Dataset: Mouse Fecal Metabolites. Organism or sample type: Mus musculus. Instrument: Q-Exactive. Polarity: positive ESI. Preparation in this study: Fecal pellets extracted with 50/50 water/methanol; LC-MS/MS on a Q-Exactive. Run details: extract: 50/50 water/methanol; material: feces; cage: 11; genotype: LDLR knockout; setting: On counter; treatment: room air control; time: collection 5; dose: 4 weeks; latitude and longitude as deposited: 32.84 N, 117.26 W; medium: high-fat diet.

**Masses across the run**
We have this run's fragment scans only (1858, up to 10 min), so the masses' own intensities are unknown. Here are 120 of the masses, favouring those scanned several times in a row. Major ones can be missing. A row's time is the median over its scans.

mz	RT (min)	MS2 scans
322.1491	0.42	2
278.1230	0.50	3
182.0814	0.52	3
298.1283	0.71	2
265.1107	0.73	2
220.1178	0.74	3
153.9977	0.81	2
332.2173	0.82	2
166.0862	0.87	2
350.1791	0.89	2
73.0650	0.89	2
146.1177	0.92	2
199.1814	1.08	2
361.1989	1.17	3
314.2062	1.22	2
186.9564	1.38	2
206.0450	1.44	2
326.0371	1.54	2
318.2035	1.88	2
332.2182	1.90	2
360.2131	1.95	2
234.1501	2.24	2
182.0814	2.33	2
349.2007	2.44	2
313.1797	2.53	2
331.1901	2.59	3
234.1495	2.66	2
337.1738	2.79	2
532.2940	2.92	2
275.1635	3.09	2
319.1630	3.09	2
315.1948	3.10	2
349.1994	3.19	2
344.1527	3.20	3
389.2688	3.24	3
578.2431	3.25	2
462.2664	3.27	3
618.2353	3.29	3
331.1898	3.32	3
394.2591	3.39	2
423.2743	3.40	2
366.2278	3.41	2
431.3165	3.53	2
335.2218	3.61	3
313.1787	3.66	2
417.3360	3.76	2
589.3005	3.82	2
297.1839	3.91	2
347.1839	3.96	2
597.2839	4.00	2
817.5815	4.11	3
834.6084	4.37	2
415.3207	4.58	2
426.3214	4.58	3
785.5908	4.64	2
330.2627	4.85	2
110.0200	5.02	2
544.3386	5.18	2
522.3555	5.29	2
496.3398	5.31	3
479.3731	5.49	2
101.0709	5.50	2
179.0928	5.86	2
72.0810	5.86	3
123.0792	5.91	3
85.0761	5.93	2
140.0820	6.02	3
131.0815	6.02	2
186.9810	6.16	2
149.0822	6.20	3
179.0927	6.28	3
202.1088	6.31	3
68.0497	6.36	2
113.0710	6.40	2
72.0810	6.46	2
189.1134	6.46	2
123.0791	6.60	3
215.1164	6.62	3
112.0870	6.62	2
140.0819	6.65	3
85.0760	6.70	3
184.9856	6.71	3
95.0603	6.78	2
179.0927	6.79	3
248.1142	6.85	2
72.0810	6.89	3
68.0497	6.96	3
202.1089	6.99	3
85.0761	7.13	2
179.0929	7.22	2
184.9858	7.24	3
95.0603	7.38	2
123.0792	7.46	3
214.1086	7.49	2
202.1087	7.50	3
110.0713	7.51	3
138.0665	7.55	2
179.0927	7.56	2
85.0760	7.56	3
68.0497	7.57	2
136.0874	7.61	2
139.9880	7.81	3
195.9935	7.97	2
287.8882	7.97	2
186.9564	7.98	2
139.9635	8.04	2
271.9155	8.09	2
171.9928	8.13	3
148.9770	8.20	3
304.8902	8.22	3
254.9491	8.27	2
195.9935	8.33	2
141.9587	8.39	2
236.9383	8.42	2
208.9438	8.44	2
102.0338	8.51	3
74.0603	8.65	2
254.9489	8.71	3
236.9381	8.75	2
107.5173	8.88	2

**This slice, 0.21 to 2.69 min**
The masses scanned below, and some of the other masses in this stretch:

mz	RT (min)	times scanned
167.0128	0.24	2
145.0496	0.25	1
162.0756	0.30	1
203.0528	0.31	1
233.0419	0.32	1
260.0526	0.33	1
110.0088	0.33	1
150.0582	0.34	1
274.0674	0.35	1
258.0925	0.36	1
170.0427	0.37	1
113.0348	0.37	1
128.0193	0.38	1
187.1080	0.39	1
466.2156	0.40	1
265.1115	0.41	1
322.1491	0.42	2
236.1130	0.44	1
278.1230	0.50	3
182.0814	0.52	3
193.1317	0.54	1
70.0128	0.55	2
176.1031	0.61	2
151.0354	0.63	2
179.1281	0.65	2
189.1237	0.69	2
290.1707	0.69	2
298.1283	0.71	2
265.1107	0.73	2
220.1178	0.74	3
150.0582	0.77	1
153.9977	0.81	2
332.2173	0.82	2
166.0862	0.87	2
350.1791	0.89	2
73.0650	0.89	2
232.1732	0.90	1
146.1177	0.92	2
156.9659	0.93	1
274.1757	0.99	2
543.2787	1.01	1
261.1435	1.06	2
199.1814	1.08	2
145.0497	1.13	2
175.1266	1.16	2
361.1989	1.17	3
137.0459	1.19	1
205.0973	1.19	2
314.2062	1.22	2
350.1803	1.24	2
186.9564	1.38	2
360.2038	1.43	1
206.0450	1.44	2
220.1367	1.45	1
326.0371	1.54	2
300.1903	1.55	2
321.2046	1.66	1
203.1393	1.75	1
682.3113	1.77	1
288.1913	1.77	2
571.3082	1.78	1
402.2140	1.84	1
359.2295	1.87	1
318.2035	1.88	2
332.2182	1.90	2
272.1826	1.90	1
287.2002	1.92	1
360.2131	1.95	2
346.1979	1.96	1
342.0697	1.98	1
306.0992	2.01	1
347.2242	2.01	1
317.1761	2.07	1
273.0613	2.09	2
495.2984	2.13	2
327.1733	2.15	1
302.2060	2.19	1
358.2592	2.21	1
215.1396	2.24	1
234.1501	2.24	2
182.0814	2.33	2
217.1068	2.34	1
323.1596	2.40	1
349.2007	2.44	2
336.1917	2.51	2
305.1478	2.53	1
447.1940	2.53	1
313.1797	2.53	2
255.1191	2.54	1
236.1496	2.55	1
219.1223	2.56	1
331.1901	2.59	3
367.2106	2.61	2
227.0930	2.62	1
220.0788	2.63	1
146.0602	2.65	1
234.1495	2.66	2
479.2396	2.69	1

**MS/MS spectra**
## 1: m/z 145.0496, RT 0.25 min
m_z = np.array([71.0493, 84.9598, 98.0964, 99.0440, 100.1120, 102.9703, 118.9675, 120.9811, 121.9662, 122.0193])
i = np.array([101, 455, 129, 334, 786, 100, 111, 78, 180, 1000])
Composition C6H9O4+; not identified further. Much of the strong signal is not assigned to this ion.

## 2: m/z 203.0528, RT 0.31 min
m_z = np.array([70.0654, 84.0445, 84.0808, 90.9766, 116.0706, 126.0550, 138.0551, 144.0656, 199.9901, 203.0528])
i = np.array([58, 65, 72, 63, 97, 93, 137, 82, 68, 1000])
Fragments with one fitting formula: 84.0445 C4H6NO+. Commonly read as 84.0445 (glutamate or glutamine fragment), though other structures fit.

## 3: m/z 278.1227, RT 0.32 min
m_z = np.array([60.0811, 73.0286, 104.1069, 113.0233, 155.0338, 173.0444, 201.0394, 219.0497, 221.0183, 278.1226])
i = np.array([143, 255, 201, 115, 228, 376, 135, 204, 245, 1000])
Ion formula probably C11H20NO7+. (p = 0.88).
Peaks: 60.0811 C3H10N+; 73.0286 C3H5O2+; 104.1069 C5H14NO+ (loss of C6H6O6); 113.0233 C5H5O3+ (loss of C6H15NO4); 173.0444 C7H9O5+ (loss of C4H11NO2); 201.0394 C8H9O6+; 219.0497 C8H11O7+ (loss of C3H9N); 278.1226 C11H20NO7+ (precursor)

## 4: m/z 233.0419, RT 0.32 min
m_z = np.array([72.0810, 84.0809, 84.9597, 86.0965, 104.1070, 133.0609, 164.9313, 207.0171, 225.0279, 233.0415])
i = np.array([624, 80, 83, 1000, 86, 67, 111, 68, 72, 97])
Fragments with one fitting formula: 84.0809 C5H10N+, 72.0810 C4H10N+.

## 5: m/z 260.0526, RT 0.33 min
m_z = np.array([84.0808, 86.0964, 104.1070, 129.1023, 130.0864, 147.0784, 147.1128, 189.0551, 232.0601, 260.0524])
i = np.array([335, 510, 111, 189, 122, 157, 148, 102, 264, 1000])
C8H15KNO6+; most likely C8H15NO6 as [M+K]+. No structure assigned. This ion alone may not settle the call. (p = 0.74).
Peaks: 84.0808 C5H10N+ (loss of C3H5KO6); 86.0964 C5H12N+ (loss of C3H3KO6); 104.1070 C5H14NO+ (loss of C3HKO5); 130.0864 C6H12NO2+ (loss of C2H3KO4); 232.0601 C7H15KNO5+ (loss of CO); 260.0524 C8H15KNO6+ (precursor)

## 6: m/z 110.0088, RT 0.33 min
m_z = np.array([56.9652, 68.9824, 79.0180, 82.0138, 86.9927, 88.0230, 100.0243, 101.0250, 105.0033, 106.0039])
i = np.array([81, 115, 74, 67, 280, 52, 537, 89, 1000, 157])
Reads as magnesium adduct ion (MgC3H4NO2+). (p = 0.96)

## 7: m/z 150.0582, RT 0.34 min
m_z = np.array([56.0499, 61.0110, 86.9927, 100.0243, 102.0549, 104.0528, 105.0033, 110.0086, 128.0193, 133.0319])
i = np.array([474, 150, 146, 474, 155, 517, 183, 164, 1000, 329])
Composition C5H12NO2S+; not identified further. Much of the strong signal is not assigned to this ion.

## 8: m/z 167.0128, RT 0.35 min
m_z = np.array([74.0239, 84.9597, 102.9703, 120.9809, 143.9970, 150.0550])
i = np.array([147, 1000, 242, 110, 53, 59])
Likely inorganic or metal-containing ion. (p = 0.80)

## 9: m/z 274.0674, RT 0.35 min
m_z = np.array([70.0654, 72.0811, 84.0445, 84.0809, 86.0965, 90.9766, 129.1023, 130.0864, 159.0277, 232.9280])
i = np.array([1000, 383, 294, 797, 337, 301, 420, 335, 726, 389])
Fragments with one fitting formula: 86.0965 C5H12N+, 84.0809 C5H10N+, 84.0445 C4H6NO+, 72.0811 C4H10N+, 70.0654 C4H8N+. Commonly read as 86.0965 (leucine or isoleucine immonium), 84.0809 (lysine or pipecolate immonium), 84.0445 (glutamate or glutamine fragment), though other structures fit. Candidate ion formulas, none certain: C9H12N3O7+, score 0.12.

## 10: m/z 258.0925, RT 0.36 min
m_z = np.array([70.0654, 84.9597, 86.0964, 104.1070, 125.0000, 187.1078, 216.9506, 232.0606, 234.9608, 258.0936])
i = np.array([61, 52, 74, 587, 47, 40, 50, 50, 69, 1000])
Ion formula probably C9H17NNaO6+. This ion alone may not settle the call. (p = 0.69).
Peaks: 70.0654 C4H8N+ (loss of C5H9NaO6); 86.0964 C5H12N+ (loss of C4H5NaO6); 104.1070 C5H14NO+ (loss of C4H3NaO5); 258.0936 C9H17NNaO6+ (precursor)

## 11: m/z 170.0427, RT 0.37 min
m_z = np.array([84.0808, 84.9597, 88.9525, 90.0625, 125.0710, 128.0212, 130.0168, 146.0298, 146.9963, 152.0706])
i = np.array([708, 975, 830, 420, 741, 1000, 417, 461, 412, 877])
Ion formula probably C5H9NNaO4+. This scan alone may not settle the call. Much of the strong signal is not assigned to this ion.

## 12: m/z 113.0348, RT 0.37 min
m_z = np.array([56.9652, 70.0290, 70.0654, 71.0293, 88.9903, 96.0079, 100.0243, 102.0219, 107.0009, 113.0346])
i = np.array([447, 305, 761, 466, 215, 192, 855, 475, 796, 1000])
C4H5N2O2+; most likely C4H4N2O2 as [M+H]+. No structure assigned. Much of the strong signal is not assigned to this ion.

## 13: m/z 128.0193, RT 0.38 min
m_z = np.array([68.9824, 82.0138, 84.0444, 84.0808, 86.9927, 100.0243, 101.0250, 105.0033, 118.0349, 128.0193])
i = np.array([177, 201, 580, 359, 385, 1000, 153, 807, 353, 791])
Reads as magnesium adduct ion (MgC3H6NO3+). (p = 0.73)

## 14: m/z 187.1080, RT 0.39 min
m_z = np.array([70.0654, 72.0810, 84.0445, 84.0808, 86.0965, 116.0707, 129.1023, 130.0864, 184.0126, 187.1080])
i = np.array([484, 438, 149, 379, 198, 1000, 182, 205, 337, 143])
[M+H]+ of C8H14N2O3; probably Alanyl-proline, CC(N)C(=O)N1CCCC1C(=O)O or a near isomer. (p = 0.73). Class: Carboxylic acids and derivatives.
Peaks: 70.0654 C4H8N+ (loss of C4H7NO3); 72.0810 C4H10N+ (loss of C4H5NO3); 84.0445 C4H6NO+ (loss of C4H9NO2); 84.0808 C5H10N+ (loss of C3H5NO3); 86.0965 C5H12N+ (loss of C3H3NO3); 116.0707 C5H10NO2+ (loss of C3H5NO); 129.1023 C6H13N2O+ (loss of C2H2O2); 130.0864 C6H12NO2+ (loss of C2H3NO); 187.1080 C8H15N2O3+ (precursor)

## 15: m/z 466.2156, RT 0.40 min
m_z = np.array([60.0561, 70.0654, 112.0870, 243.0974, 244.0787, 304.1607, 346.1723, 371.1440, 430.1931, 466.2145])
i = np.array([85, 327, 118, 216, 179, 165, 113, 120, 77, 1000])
C17H32N5O10+; most likely C17H31N5O10 as [M+H]+. No structure assigned. (p = 0.87). Class: Carboxylic acids and derivatives.
Peaks: 70.0654 C4H8N+; 112.0870 C5H10N3+; 243.0974 C10H15N2O5+; 244.0787 C5H14N3O8+; 304.1607 C11H22N5O5+ (loss of C6H10O5); 430.1931 C17H28N5O8+ (loss of 2 H2O); 466.2145 C17H32N5O10+ (precursor)
Structure candidates for C17H31N5O10 [M+H]+, most likely first: N=C(N)NCCCC(NCC(=O)C(O)C(O)C(O)CO)C(=O)NC(CCC(=O)O)C(=O)O (in silico): 0.10; NC(N)=NCCCC(NCC1(O)OCC(O)C(O)C1O)C(=O)NC(CCC(=O)O)C(=O)O (in silico): 0.07; not listed: 0.83

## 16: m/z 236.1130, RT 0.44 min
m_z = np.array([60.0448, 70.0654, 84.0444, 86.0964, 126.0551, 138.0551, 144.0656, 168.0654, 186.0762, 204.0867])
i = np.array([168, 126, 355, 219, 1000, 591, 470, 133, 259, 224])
[M+H]+ of C9H17NO6; probably Methyl 2-acetamido-2-deoxy-glucopyranoside, COC1OC(CO)C(O)C(O)C1NC(C)=O or a near isomer. (p = 0.82).
Peaks: 60.0448 C2H6NO+ (loss of C7H12O5); 70.0654 C4H8N+ (loss of C5H10O6); 84.0444 C4H6NO+ (loss of C5H12O5); 86.0964 C5H12N+ (loss of C4H6O6); 126.0551 C6H8NO2+; 138.0551 C7H8NO2+; 144.0656 C6H10NO3+ (loss of C3H8O3); 168.0654 C8H10NO3+; 186.0762 C8H12NO4+; 204.0867 C8H14NO5+ (loss of CH4O)
Structure candidates for C9H17NO6 [M+H]+, most likely first: Methyl 2-acetamido-2-deoxy-glucopyranoside, COC1OC(CO)C(O)C(O)C1NC(C)=O: 0.29; COC1OC(CO)C(O)C(NC(C)=O)C1O: 0.04; COC1OC(C(O)CO)C(O)C1NC(C)=O: 0.03; not listed: 0.64

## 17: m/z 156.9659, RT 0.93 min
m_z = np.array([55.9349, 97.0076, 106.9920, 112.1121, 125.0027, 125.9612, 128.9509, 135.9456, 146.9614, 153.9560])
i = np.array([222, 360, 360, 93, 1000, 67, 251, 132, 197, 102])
Likely inorganic or metal-containing ion. (p = 0.80)

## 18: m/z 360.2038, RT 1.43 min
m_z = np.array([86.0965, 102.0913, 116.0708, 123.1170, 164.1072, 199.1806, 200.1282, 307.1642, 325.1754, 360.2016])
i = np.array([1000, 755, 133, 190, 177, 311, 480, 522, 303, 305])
Ion formula probably C17H30NO7+. This scan alone may not settle the call. (p = 0.72).
Peaks: 86.0965 C5H12N+; 102.0913 C5H12NO+; 116.0708 C5H10NO2+; 123.1170 C9H15+; 164.1072 C10H14NO+ (loss of C7H16O6); 200.1282 C10H18NO3+ (loss of C7H12O4); 360.2016 C17H30NO7+ (precursor)

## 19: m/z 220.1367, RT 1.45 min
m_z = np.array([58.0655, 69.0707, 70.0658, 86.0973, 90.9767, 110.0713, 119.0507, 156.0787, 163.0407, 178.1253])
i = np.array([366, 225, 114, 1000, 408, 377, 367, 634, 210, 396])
Ion formula probably C9H19N2O4+. The selected precursor is its M+1 isotope peak. (p = 0.68)

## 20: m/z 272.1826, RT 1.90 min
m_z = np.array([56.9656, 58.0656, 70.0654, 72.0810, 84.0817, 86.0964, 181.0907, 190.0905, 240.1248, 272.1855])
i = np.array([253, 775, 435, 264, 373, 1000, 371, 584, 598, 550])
Fragments with one fitting formula: 86.0964 C5H12N+, 72.0810 C4H10N+, 70.0654 C4H8N+, 58.0656 C3H8N+. Commonly read as 86.0964 (leucine or isoleucine immonium), 70.0654 (proline immonium), though other structures fit.

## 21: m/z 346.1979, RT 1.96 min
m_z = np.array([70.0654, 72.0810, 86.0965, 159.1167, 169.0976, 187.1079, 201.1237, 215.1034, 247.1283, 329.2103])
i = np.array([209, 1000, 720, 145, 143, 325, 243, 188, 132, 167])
Ion formula probably C15H28N3O6+. (p = 0.56).
Peaks: 70.0654 C4H8N+; 72.0810 C4H10N+; 86.0965 C5H12N+; 159.1167 C12H15+; 169.0976 C8H13N2O2+ (loss of C7H15NO4); 187.1079 C8H15N2O3+ (loss of C7H13NO3); 201.1237 C9H17N2O3+ (loss of C6H11NO3); 215.1034 C9H15N2O4+ (loss of C6H13NO2); 247.1283 C10H19N2O5+ (loss of C5H9NO)
Structure candidates for C15H27N3O6 [M+H]+, most likely first: Val-Asp-Leu, CC(C)CC(NC(=O)C(CC(=O)O)NC(=O)C(N)C(C)C)C(=O)O: 0.08; Val-Asp-Ile, CCC(C)C(NC(=O)C(CC(=O)O)NC(=O)C(N)C(C)C)C(=O)O: 0.07; Leu-Asp-Val, CC(C)CC(N)C(=O)NC(CC(=O)O)C(=O)NC(C(=O)O)C(C)C: 0.06; not listed: 0.79

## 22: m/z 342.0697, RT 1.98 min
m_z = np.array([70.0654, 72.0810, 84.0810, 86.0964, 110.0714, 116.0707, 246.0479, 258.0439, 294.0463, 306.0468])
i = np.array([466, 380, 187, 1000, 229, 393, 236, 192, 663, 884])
Fragments with one fitting formula: 116.0707 C5H10NO2+, 86.0964 C5H12N+, 84.0810 C5H10N+, 72.0810 C4H10N+, 70.0654 C4H8N+. Commonly read as 86.0964 (leucine or isoleucine immonium), 84.0810 (lysine or pipecolate immonium), 70.0654 (proline immonium), though other structures fit.

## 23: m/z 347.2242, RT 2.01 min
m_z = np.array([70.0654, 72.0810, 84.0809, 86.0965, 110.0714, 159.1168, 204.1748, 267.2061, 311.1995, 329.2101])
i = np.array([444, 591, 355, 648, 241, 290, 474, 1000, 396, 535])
Fragments with one fitting formula: 159.1168 C12H15+, 86.0965 C5H12N+, 84.0809 C5H10N+, 72.0810 C4H10N+, 70.0654 C4H8N+. Commonly read as 86.0965 (leucine or isoleucine immonium), 84.0809 (lysine or pipecolate immonium), 70.0654 (proline immonium), though other structures fit.

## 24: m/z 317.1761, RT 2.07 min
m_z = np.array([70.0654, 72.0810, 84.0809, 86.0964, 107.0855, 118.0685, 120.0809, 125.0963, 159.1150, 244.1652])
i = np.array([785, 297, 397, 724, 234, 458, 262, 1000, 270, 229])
Fragments with one fitting formula: 120.0809 C8H10N+, 107.0855 C8H11+, 86.0964 C5H12N+, 84.0809 C5H10N+, 72.0810 C4H10N+, 70.0654 C4H8N+. Commonly read as 120.0809 (phenylalanine immonium), 86.0964 (leucine or isoleucine immonium), 84.0809 (lysine or pipecolate immonium), though other structures fit.

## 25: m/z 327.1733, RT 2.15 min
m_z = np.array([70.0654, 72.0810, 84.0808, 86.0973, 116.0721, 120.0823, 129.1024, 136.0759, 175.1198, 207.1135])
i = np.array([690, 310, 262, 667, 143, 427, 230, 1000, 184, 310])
Fragments with one fitting formula: 86.0973 C5H12N+, 84.0808 C5H10N+, 72.0810 C4H10N+, 70.0654 C4H8N+. Commonly read as 86.0973 (leucine or isoleucine immonium), 84.0808 (lysine or pipecolate immonium), 70.0654 (proline immonium), though other structures fit.

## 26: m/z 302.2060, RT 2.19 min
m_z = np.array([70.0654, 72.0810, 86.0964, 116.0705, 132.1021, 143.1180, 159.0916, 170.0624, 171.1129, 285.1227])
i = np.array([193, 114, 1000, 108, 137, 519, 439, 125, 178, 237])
C14H28N3O4+; most likely C14H27N3O4 as [M+H]+. No structure assigned. (p = 0.88).
Peaks: 70.0654 C4H8N+; 72.0810 C4H10N+; 86.0964 C5H12N+; 116.0705 C5H10NO2+ (loss of C9H18N2O2); 132.1021 C6H14NO2+ (loss of C8H14N2O2); 143.1180 C7H15N2O+ (loss of C7H13NO3); 159.0916 C10H11N2+; 171.1129 C8H15N2O2+ (loss of C6H13NO2)

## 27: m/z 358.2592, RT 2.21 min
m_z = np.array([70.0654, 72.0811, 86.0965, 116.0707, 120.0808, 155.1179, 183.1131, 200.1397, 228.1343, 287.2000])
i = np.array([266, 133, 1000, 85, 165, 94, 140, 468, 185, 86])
Fragments with one fitting formula: 120.0808 C8H10N+, 116.0707 C5H10NO2+, 86.0965 C5H12N+, 72.0811 C4H10N+, 70.0654 C4H8N+. Commonly read as 120.0808 (phenylalanine immonium), 86.0965 (leucine or isoleucine immonium), 70.0654 (proline immonium), though other structures fit. Candidate ion formulas, none certain: C19H36NO5+, score 0.29.

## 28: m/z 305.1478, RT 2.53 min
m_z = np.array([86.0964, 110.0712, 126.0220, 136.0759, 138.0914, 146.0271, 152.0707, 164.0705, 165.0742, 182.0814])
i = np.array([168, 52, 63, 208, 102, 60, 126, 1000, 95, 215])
Fragments with one fitting formula: 86.0964 C5H12N+. Commonly read as 86.0964 (leucine or isoleucine immonium), though other structures fit. Candidate ion formulas, none certain: C16H21N2O4+, score 0.26.

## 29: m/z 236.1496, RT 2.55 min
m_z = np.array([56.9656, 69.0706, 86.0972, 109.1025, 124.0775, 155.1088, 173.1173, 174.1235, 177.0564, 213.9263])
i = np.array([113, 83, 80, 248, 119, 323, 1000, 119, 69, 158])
C10H22NO5+; most likely C10H18O5 as [M+NH4]+. No structure assigned. This scan alone may not settle the call. (p = 0.92).
Peaks: 69.0706 C5H9+ (loss of C5H13NO5); 109.1025 C8H13+; 173.1173 C9H17O3+ (loss of CH5NO2)

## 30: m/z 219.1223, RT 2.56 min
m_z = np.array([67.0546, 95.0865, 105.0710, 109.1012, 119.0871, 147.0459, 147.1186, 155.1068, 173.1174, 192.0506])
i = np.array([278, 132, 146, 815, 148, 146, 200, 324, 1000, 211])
Appears at about the same time as scan 29, and together they fit one molecule, C10H18O5, as [M+NH4]+ there and [M+H]+ here. Tentatively 2-Hydroxydecanedioic acid, O=C(O)CCCCCCCC(O)C(=O)O (C10H18O5, [M+H]+). (p = 0.54).
Peaks: 67.0546 C5H7+ (loss of C5H12O5); 95.0865 C7H11+ (loss of C3H8O5); 105.0710 C8H9+; 109.1012 C8H13+ (loss of C2H6O5); 155.1068 C9H15O2+ (loss of CH2O2 + H2O); 173.1174 C9H17O3+ (loss of CH2O2)
Structure candidates for C10H18O5 [M+H]+, most likely first: 2-Hydroxydecanedioic acid, O=C(O)CCCCCCCC(O)C(=O)O: 0.54; not listed: 0.46

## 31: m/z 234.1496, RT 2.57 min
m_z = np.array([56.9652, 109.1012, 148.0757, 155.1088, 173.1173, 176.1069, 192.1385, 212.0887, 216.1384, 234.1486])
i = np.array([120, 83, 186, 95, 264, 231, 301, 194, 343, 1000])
Composition C14H20NO2+; not identified further. (p = 0.99).
Peaks: 109.1012 C8H13+ (loss of C6H7NO2); 148.0757 C9H10NO+ (loss of C5H10O); 176.1069 C11H14NO+ (loss of C3H6O); 192.1385 C12H18NO+ (loss of C2H2O); 216.1384 C14H18NO+ (loss of H2O); 234.1486 C14H20NO2+ (precursor)

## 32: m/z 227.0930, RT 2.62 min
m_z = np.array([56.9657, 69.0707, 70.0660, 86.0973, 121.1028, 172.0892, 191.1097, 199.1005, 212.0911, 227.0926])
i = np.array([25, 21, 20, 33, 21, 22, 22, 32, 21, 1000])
Fragments with one fitting formula: 70.0660 C4H8N+, 69.0707 C5H9+. Commonly read as 70.0660 (proline immonium), though other structures fit.

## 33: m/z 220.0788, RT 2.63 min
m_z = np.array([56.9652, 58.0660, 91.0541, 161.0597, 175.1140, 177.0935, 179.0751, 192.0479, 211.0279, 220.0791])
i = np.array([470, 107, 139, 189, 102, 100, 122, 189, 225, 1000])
Precursor loses C2H4 to 192.0479. Fragments with one fitting formula: 91.0541 C7H7+, 58.0660 C3H8N+. Commonly read as 91.0541 (benzyl or tropylium), though other structures fit.

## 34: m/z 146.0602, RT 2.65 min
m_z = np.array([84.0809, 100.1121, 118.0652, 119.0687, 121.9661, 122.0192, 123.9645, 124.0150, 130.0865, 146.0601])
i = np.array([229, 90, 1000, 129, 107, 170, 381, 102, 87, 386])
Composition C9H8NO+; not identified further.

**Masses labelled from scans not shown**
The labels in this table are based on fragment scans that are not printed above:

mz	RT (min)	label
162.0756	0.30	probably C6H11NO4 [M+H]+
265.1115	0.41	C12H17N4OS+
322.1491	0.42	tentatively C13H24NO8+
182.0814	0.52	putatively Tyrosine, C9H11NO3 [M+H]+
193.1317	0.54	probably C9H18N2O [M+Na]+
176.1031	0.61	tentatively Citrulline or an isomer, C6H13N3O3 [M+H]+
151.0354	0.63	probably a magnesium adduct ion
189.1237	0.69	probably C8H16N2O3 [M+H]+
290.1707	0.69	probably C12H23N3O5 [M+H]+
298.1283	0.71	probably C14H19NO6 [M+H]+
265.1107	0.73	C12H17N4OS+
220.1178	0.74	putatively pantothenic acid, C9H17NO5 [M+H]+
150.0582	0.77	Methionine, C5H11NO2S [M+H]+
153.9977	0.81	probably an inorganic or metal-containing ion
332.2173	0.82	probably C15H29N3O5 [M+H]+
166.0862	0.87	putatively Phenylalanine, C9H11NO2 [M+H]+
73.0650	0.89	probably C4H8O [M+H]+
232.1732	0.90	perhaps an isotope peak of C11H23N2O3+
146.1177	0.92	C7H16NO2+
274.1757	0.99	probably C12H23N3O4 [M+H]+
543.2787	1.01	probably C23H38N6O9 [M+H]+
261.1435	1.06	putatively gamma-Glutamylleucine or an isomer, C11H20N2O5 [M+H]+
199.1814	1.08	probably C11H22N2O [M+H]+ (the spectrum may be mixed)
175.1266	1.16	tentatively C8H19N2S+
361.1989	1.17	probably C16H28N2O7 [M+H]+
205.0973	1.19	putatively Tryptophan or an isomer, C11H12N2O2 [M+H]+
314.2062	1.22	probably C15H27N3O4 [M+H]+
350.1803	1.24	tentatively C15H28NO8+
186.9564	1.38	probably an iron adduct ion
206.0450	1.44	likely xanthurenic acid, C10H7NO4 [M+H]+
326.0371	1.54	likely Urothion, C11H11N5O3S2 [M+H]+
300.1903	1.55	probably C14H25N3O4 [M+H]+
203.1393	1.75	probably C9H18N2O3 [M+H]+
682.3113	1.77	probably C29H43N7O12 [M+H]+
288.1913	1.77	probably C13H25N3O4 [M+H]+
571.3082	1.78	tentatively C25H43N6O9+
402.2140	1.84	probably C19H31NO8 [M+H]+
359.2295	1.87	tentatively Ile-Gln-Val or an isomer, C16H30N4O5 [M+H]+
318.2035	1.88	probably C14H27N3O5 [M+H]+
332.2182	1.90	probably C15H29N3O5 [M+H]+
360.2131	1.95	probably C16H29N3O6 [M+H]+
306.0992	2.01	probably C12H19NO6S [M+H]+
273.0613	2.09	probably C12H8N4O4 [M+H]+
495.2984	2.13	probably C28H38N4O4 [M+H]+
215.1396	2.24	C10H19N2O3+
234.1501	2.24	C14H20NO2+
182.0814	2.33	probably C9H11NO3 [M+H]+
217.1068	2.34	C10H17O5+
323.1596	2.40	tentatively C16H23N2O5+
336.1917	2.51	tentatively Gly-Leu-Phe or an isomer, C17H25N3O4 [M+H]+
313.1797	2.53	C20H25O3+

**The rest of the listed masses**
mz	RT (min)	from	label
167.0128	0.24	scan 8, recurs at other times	probably an inorganic or metal-containing ion (perhaps background, or a peak's tail)
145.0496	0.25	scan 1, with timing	probably [M+H-NH3]+ of the molecule that gives 162.0756 (C6H11NO4)
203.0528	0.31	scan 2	no label
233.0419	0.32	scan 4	no label
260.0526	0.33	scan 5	probably C8H15NO6 [M+K]+
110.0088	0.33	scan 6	probably a magnesium adduct ion
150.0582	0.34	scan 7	probably C5H12NO2S+ (the spectrum may be mixed)
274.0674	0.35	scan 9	no label
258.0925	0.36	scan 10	tentatively C9H17NNaO6+
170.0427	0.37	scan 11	tentatively C5H9NNaO4+ (the spectrum may be mixed)
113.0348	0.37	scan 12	probably C4H4N2O2 [M+H]+ (the spectrum may be mixed)
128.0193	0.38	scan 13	probably a magnesium adduct ion
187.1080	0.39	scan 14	likely Alanyl-proline or an isomer, C8H14N2O3 [M+H]+
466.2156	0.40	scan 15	probably C17H31N5O10 [M+H]+
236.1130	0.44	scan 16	likely Methyl 2-acetamido-2-deoxy-glucopyranoside or an isomer, C9H17NO6 [M+H]+
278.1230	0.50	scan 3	tentatively C11H20NO7+
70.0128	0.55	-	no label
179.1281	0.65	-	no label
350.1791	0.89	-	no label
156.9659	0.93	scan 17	probably an inorganic or metal-containing ion
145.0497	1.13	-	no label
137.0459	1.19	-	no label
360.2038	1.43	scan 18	tentatively C17H30NO7+
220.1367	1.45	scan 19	perhaps an isotope peak of C9H19N2O4+
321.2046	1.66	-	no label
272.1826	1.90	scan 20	no label
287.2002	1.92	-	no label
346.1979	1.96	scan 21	tentatively C15H28N3O6+
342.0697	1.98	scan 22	no label
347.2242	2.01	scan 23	no label
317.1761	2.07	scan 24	no label
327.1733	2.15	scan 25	no label
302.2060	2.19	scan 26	probably C14H27N3O4 [M+H]+
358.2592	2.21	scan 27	no label
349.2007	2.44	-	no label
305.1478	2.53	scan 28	no label
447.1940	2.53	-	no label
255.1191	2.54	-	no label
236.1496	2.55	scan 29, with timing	probably [M+NH4]+ of the molecule that gives 219.1223 (tentatively 2-Hydroxydecanedioic acid)
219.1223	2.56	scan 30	tentatively 2-Hydroxydecanedioic acid, C10H18O5 [M+H]+
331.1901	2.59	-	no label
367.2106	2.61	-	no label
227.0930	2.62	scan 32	no label
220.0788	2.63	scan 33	no label
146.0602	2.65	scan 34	probably C9H8NO+
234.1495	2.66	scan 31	C14H20NO2+
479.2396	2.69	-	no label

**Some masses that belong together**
- At 0.30 min, 2 masses probably come from one molecule, C6H11NO4: 162.0756 [M+H]+ and 145.0496 [M+H-NH3]+.
- At 2.56 min, 2 masses probably come from one molecule, tentatively 2-Hydroxydecanedioic acid (C10H18O5): 219.1223 [M+H]+ and 236.1496 [M+NH4]+.